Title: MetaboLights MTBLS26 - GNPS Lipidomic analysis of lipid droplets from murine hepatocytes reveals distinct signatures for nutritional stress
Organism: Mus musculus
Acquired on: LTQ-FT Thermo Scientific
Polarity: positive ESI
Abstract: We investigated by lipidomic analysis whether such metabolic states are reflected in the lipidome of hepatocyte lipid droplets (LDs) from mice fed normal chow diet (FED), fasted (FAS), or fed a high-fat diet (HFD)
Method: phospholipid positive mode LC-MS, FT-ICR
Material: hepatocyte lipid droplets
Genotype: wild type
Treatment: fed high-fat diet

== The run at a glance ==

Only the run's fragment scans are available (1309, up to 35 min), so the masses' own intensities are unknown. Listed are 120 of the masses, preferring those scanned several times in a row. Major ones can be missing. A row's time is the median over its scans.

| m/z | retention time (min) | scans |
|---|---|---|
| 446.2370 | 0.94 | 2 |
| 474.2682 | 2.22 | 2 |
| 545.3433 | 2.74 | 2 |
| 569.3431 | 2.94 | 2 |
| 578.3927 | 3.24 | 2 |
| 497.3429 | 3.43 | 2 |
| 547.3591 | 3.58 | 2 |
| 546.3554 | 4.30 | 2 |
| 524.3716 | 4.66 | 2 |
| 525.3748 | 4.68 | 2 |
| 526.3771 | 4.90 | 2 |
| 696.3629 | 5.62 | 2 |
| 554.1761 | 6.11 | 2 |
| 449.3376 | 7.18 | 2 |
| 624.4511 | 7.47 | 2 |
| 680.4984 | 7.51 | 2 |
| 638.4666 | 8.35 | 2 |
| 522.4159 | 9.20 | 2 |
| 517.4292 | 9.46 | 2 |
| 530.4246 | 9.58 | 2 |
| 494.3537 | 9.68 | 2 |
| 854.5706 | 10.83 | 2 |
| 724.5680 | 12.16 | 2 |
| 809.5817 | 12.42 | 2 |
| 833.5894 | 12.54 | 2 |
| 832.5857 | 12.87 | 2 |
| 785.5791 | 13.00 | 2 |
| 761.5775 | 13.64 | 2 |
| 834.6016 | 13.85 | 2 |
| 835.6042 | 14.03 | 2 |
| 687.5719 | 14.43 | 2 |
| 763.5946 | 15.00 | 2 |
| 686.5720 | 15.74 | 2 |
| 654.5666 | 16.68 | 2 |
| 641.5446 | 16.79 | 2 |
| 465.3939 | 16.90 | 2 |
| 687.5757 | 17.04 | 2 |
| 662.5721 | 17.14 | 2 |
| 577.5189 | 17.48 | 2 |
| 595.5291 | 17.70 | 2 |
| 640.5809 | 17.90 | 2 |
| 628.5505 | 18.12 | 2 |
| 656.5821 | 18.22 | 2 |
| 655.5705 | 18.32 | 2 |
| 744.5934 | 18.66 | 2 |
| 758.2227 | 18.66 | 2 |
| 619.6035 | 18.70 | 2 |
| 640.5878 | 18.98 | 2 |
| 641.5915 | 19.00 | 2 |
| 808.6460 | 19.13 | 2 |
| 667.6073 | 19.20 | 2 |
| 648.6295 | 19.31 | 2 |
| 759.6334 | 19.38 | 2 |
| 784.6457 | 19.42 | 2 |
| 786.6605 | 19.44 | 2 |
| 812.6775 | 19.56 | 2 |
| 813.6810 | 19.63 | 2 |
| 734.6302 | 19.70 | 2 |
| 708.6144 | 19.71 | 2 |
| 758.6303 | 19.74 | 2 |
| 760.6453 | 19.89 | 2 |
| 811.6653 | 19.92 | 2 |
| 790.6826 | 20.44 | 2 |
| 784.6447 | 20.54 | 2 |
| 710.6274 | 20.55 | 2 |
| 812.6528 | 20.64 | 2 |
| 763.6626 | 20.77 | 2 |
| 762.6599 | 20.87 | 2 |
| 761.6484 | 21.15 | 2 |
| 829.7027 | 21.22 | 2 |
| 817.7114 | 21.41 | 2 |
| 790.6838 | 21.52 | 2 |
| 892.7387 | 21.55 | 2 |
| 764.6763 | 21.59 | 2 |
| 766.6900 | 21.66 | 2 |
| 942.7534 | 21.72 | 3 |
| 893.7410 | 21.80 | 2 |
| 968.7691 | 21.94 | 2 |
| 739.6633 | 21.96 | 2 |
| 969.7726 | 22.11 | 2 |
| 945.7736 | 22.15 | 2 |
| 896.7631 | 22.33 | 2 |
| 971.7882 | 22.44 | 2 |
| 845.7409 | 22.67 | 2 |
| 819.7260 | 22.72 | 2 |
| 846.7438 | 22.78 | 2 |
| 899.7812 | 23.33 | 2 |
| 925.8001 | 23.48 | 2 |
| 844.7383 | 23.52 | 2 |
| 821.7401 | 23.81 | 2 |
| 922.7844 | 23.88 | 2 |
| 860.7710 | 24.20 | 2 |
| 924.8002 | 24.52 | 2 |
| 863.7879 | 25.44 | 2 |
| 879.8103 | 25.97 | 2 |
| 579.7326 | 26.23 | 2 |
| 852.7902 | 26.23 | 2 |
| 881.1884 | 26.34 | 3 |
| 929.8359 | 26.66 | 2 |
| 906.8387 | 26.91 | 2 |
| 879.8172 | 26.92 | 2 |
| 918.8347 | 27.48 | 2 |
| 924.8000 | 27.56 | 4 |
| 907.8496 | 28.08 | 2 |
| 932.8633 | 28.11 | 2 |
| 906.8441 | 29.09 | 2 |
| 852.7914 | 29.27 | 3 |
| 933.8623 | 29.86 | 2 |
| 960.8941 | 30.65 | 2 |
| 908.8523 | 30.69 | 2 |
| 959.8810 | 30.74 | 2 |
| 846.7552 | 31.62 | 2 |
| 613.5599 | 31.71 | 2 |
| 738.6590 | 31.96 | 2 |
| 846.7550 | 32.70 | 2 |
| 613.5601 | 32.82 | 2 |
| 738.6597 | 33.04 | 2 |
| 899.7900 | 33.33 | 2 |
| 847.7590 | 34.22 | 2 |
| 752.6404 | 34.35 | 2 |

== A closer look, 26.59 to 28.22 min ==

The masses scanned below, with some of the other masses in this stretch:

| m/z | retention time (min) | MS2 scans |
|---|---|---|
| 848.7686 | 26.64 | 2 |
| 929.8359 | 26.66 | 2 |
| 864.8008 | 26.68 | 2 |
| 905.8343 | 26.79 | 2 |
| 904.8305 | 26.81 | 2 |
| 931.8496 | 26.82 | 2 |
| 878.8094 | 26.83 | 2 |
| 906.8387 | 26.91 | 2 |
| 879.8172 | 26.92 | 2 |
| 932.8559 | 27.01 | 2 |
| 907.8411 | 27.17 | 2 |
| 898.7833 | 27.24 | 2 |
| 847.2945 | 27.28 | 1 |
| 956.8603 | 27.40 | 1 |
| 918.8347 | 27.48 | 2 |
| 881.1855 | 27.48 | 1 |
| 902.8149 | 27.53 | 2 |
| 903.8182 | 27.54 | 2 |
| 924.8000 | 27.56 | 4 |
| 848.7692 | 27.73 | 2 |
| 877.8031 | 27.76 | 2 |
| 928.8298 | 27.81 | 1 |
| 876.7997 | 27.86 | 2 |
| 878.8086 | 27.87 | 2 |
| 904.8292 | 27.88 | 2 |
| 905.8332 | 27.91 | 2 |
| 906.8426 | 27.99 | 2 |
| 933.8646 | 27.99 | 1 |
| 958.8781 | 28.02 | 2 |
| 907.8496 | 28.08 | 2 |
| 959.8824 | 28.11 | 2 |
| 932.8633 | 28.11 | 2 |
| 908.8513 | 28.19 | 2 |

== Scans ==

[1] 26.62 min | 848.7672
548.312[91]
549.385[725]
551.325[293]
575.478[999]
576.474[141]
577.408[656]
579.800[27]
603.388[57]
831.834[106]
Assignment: Best ion formula, uncertain: C53H102NO6+. This scan alone may not settle the call. Much of the strong signal is not assigned to this ion.

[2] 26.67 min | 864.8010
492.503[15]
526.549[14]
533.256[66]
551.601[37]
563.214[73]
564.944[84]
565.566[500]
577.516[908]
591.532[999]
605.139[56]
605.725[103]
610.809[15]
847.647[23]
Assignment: Best ion formula, uncertain: C54H106NO6+.
Peak assignments:
- 591.532 C38H71O4+
- 577.516 C37H69O4+

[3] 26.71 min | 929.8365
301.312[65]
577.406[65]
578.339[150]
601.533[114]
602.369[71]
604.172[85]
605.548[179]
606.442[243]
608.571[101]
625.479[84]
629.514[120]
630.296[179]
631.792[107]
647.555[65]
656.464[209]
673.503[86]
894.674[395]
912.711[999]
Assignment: Best ion formula, uncertain: C59H110NO6+. What was isolated is the M+1 isotope of that ion.

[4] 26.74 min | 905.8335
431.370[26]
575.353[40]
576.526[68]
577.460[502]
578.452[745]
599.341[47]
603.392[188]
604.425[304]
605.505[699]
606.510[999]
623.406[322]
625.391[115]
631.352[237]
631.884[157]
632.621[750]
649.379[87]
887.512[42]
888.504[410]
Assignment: Best ion formula, uncertain: C56H109N2O6+. This ion alone may not settle the call. Confidence 0.70.
Peak assignments:
- 606.510 C37H68NO5+

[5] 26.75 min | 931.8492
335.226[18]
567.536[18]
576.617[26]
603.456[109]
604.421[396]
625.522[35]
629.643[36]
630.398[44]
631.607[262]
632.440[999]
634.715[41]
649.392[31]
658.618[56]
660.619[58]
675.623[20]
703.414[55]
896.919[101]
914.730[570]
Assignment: Best ion formula, uncertain: C59H112NO6+. What was isolated is the M+1 isotope of that ion.

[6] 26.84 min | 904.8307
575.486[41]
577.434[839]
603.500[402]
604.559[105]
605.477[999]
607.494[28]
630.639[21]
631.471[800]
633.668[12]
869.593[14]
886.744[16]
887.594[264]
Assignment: The ion is C57H110NO6+. This scan alone may not settle the call. Much of the strong signal is not assigned to this ion.

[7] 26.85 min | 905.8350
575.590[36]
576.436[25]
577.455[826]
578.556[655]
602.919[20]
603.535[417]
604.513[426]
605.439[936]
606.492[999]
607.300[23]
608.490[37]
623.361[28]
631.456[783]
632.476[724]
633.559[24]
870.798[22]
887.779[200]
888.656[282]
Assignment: Best ion formula, uncertain: C57H110NO6+. What was isolated is the M+1 isotope of that ion.

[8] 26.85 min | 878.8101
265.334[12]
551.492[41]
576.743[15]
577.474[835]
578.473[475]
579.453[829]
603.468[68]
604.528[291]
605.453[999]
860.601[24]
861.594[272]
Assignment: Best ion formula, uncertain: C55H108NO6+. This scan alone may not settle the call. Much of the strong signal is not assigned to this ion.

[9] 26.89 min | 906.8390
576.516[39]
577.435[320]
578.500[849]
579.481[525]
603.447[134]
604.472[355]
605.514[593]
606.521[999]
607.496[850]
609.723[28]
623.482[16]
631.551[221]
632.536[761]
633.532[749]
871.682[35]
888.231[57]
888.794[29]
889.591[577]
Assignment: Best ion formula, uncertain: C57H112NO6+. This scan alone may not settle the call. Much of the strong signal is not assigned to this ion.

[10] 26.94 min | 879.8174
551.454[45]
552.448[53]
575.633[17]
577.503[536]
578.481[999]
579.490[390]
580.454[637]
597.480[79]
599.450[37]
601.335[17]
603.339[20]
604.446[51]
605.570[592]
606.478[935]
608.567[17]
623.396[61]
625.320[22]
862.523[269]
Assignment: Best ion formula, uncertain: C55H108NO6+. What was isolated is the M+1 isotope of that ion.

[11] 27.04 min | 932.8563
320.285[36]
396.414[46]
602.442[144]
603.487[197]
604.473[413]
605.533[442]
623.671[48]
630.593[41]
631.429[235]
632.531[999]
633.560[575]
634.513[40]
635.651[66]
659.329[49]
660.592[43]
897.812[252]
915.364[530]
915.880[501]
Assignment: Best ion formula, uncertain: C59H114NO6+. This scan alone may not settle the call. Much of the strong signal is not assigned to this ion.

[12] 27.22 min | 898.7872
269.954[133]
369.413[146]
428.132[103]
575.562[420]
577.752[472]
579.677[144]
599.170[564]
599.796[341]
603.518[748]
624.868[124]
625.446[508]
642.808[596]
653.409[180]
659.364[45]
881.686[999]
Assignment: Best ion formula, uncertain: C55H105NNaO6+. This ion alone may not settle the call. Much of the strong signal is not assigned to this ion.

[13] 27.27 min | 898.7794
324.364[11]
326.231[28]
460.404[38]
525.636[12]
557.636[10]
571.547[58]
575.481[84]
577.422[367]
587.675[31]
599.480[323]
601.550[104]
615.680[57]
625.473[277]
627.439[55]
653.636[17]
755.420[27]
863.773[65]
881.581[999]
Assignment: Best ion formula, uncertain: C57H102NO6+. What was isolated is the M+2 isotope of that ion.

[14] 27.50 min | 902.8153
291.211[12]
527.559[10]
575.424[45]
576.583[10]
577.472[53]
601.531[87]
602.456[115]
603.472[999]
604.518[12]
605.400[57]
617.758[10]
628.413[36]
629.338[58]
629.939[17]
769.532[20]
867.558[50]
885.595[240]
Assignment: Best ion formula, uncertain: C57H108NO6+. Much of the strong signal is not assigned to this ion.

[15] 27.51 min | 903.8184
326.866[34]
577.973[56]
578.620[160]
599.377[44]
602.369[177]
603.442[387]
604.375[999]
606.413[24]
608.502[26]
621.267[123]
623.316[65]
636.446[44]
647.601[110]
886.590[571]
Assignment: Best ion formula, uncertain: C57H108NO6+. What was isolated is the M+1 isotope of that ion.

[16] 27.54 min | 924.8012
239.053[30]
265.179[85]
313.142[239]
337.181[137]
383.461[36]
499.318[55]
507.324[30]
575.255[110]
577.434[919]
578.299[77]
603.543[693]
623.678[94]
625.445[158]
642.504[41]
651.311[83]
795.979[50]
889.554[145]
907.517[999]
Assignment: Best ion formula, uncertain: C59H106NO6+. Confidence 0.89.
Peak assignments:
- 642.504 C40H68NO5+
- 337.181 C22H25O3+
- 313.142 C19H21O4+
- 265.179 C16H25O3+

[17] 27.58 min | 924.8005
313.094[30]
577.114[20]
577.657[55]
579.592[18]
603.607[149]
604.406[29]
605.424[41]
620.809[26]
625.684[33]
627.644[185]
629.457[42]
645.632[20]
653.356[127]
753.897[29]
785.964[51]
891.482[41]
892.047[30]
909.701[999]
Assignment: Best ion formula, uncertain: C59H106NO6+. Much of the strong signal is not assigned to this ion.

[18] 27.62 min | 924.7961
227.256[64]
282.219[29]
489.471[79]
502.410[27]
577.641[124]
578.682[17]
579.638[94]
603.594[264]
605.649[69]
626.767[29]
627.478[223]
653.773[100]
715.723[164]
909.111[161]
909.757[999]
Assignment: Best ion formula, uncertain: C59H106NO6+. This scan alone may not settle the call. Much of the strong signal is not assigned to this ion.

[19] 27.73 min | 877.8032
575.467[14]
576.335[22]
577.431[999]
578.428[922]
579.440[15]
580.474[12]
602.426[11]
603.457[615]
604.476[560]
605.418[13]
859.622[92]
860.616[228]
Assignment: Best ion formula, uncertain: C55H106NO6+. What was isolated is the M+1 isotope of that ion.

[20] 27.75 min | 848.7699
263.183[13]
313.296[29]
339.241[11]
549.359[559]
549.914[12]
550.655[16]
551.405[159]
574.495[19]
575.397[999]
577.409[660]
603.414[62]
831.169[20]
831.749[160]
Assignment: Best ion formula, uncertain: C53H102NO6+. Much of the strong signal is not assigned to this ion.

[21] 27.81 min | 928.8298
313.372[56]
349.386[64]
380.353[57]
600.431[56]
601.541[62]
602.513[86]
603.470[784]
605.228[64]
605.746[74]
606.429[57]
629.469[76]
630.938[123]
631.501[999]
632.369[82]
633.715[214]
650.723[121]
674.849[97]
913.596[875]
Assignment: Best ion formula, uncertain: C59H110NO6+. Much of the strong signal is not assigned to this ion.

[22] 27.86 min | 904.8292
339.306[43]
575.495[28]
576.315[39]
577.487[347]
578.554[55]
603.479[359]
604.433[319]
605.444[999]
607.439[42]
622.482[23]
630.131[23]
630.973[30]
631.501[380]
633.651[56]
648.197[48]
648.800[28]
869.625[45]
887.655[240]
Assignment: Best ion formula, uncertain: C57H110NO6+. Much of the strong signal is not assigned to this ion.

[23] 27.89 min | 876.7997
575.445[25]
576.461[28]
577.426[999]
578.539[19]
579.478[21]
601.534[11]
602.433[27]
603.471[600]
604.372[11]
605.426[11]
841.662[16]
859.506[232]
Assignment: Best ion formula, uncertain: C55H106NO6+. Much of the strong signal is not assigned to this ion.

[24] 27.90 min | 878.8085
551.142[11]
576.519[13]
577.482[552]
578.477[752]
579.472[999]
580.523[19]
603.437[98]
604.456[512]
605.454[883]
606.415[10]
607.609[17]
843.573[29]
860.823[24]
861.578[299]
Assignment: Best ion formula, uncertain: C55H106NO6+. What was isolated is the M+2 isotope of that ion.

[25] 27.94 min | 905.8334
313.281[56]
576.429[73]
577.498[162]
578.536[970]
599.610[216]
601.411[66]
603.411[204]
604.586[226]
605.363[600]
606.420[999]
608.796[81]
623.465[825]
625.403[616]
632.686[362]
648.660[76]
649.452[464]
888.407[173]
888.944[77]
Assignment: Best ion formula, uncertain: C57H110NO6+. What was isolated is the M+1 isotope of that ion.

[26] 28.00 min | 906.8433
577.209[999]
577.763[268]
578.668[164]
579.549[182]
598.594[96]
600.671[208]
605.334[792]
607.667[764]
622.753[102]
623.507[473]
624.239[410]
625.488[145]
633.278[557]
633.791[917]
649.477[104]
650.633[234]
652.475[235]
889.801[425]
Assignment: Best ion formula, uncertain: C57H112NO6+. This scan alone may not settle the call.

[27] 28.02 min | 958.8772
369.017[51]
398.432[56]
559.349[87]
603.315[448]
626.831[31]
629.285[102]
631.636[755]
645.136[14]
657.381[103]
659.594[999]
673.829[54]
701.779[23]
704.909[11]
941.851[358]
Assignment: Best ion formula, uncertain: C61H116NO6+.
Peak assignments:
- 941.851 C61H113O6+ (loss of NH3)
- 659.594 C43H79O4+
- 631.636 C43H83O2+

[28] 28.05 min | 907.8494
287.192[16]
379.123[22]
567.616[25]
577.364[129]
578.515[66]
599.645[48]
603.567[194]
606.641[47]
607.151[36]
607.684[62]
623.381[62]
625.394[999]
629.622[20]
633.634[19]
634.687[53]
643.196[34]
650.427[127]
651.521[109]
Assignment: Best ion formula, uncertain: C57H112NO6+. What was isolated is the M+1 isotope of that ion.

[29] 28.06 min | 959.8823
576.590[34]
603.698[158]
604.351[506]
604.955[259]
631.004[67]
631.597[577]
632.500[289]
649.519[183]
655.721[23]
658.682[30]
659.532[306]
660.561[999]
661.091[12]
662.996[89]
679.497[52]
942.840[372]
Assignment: Best ion formula, uncertain: C61H116NO6+. What was isolated is the M+1 isotope of that ion. Confidence 0.71.

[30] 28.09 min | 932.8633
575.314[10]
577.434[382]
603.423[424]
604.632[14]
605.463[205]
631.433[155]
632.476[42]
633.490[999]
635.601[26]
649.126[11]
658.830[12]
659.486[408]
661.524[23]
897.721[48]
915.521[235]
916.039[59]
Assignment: Best ion formula, uncertain: C59H114NO6+. Much of the strong signal is not assigned to this ion.

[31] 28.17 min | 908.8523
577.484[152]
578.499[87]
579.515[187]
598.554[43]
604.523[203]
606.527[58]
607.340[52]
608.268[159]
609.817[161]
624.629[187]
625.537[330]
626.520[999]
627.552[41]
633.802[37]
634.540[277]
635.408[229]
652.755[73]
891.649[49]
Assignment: Best ion formula, uncertain: C57H112NO6+. What was isolated is the M+2 isotope of that ion.

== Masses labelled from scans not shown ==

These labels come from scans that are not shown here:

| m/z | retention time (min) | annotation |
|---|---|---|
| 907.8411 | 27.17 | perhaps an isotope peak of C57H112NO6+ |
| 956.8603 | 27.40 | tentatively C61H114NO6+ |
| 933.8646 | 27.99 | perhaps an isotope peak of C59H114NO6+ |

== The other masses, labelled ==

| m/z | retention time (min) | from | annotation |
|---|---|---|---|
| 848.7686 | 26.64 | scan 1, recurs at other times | tentatively C53H102NO6+ (the spectrum may be mixed) (perhaps background, or a peak's tail) |
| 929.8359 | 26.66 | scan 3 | perhaps an isotope peak of C59H110NO6+ |
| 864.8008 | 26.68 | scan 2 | tentatively C54H106NO6+ |
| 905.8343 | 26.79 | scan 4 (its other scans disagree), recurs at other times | tentatively C56H109N2O6+ (perhaps background, or a peak's tail) |
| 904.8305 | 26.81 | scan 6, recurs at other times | probably C57H110NO6+ (the spectrum may be mixed) (perhaps background, or a peak's tail) |
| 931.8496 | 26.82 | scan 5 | perhaps an isotope peak of C59H112NO6+ |
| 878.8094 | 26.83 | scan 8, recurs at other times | tentatively C55H108NO6+ (the spectrum may be mixed) (perhaps background, or a peak's tail) |
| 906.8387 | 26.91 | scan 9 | tentatively C57H112NO6+ (the spectrum may be mixed) |
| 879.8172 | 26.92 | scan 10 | perhaps an isotope peak of C55H108NO6+ |
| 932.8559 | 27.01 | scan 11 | tentatively C59H114NO6+ (the spectrum may be mixed) |
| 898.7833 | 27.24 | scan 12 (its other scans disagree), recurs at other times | tentatively C55H105NNaO6+ (the spectrum may be mixed) (perhaps background, or a peak's tail) |
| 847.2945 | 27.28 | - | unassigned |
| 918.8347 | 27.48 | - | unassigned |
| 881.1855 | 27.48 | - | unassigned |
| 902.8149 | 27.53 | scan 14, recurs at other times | tentatively C57H108NO6+ (the spectrum may be mixed) (perhaps background, or a peak's tail) |
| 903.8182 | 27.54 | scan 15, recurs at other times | perhaps an isotope peak of C57H108NO6+ (perhaps background, or a peak's tail) |
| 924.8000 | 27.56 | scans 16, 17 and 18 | tentatively C59H106NO6+ |
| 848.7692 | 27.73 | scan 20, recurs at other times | tentatively C53H102NO6+ (the spectrum may be mixed) (perhaps background, or a peak's tail) |
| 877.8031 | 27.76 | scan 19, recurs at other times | perhaps an isotope peak of C55H106NO6+ (perhaps background, or a peak's tail) |
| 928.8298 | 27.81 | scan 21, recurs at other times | tentatively C59H110NO6+ (the spectrum may be mixed) (perhaps background, or a peak's tail) |
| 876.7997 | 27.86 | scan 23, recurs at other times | tentatively C55H106NO6+ (the spectrum may be mixed) (perhaps background, or a peak's tail) |
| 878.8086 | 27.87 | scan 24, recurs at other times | perhaps an isotope peak of C55H106NO6+ (perhaps background, or a peak's tail) |
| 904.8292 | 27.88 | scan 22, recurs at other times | tentatively C57H110NO6+ (the spectrum may be mixed) (perhaps background, or a peak's tail) |
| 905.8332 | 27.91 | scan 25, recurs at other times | perhaps an isotope peak of C57H110NO6+ (perhaps background, or a peak's tail) |
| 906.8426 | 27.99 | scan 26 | tentatively C57H112NO6+ |
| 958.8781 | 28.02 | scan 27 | tentatively C61H116NO6+ |
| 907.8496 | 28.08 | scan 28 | perhaps an isotope peak of C57H112NO6+ |
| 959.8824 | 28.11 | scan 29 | perhaps an isotope peak of C61H116NO6+ |
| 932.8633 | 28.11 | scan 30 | tentatively C59H114NO6+ (the spectrum may be mixed) |
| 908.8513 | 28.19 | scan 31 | perhaps an isotope peak of C57H112NO6+ |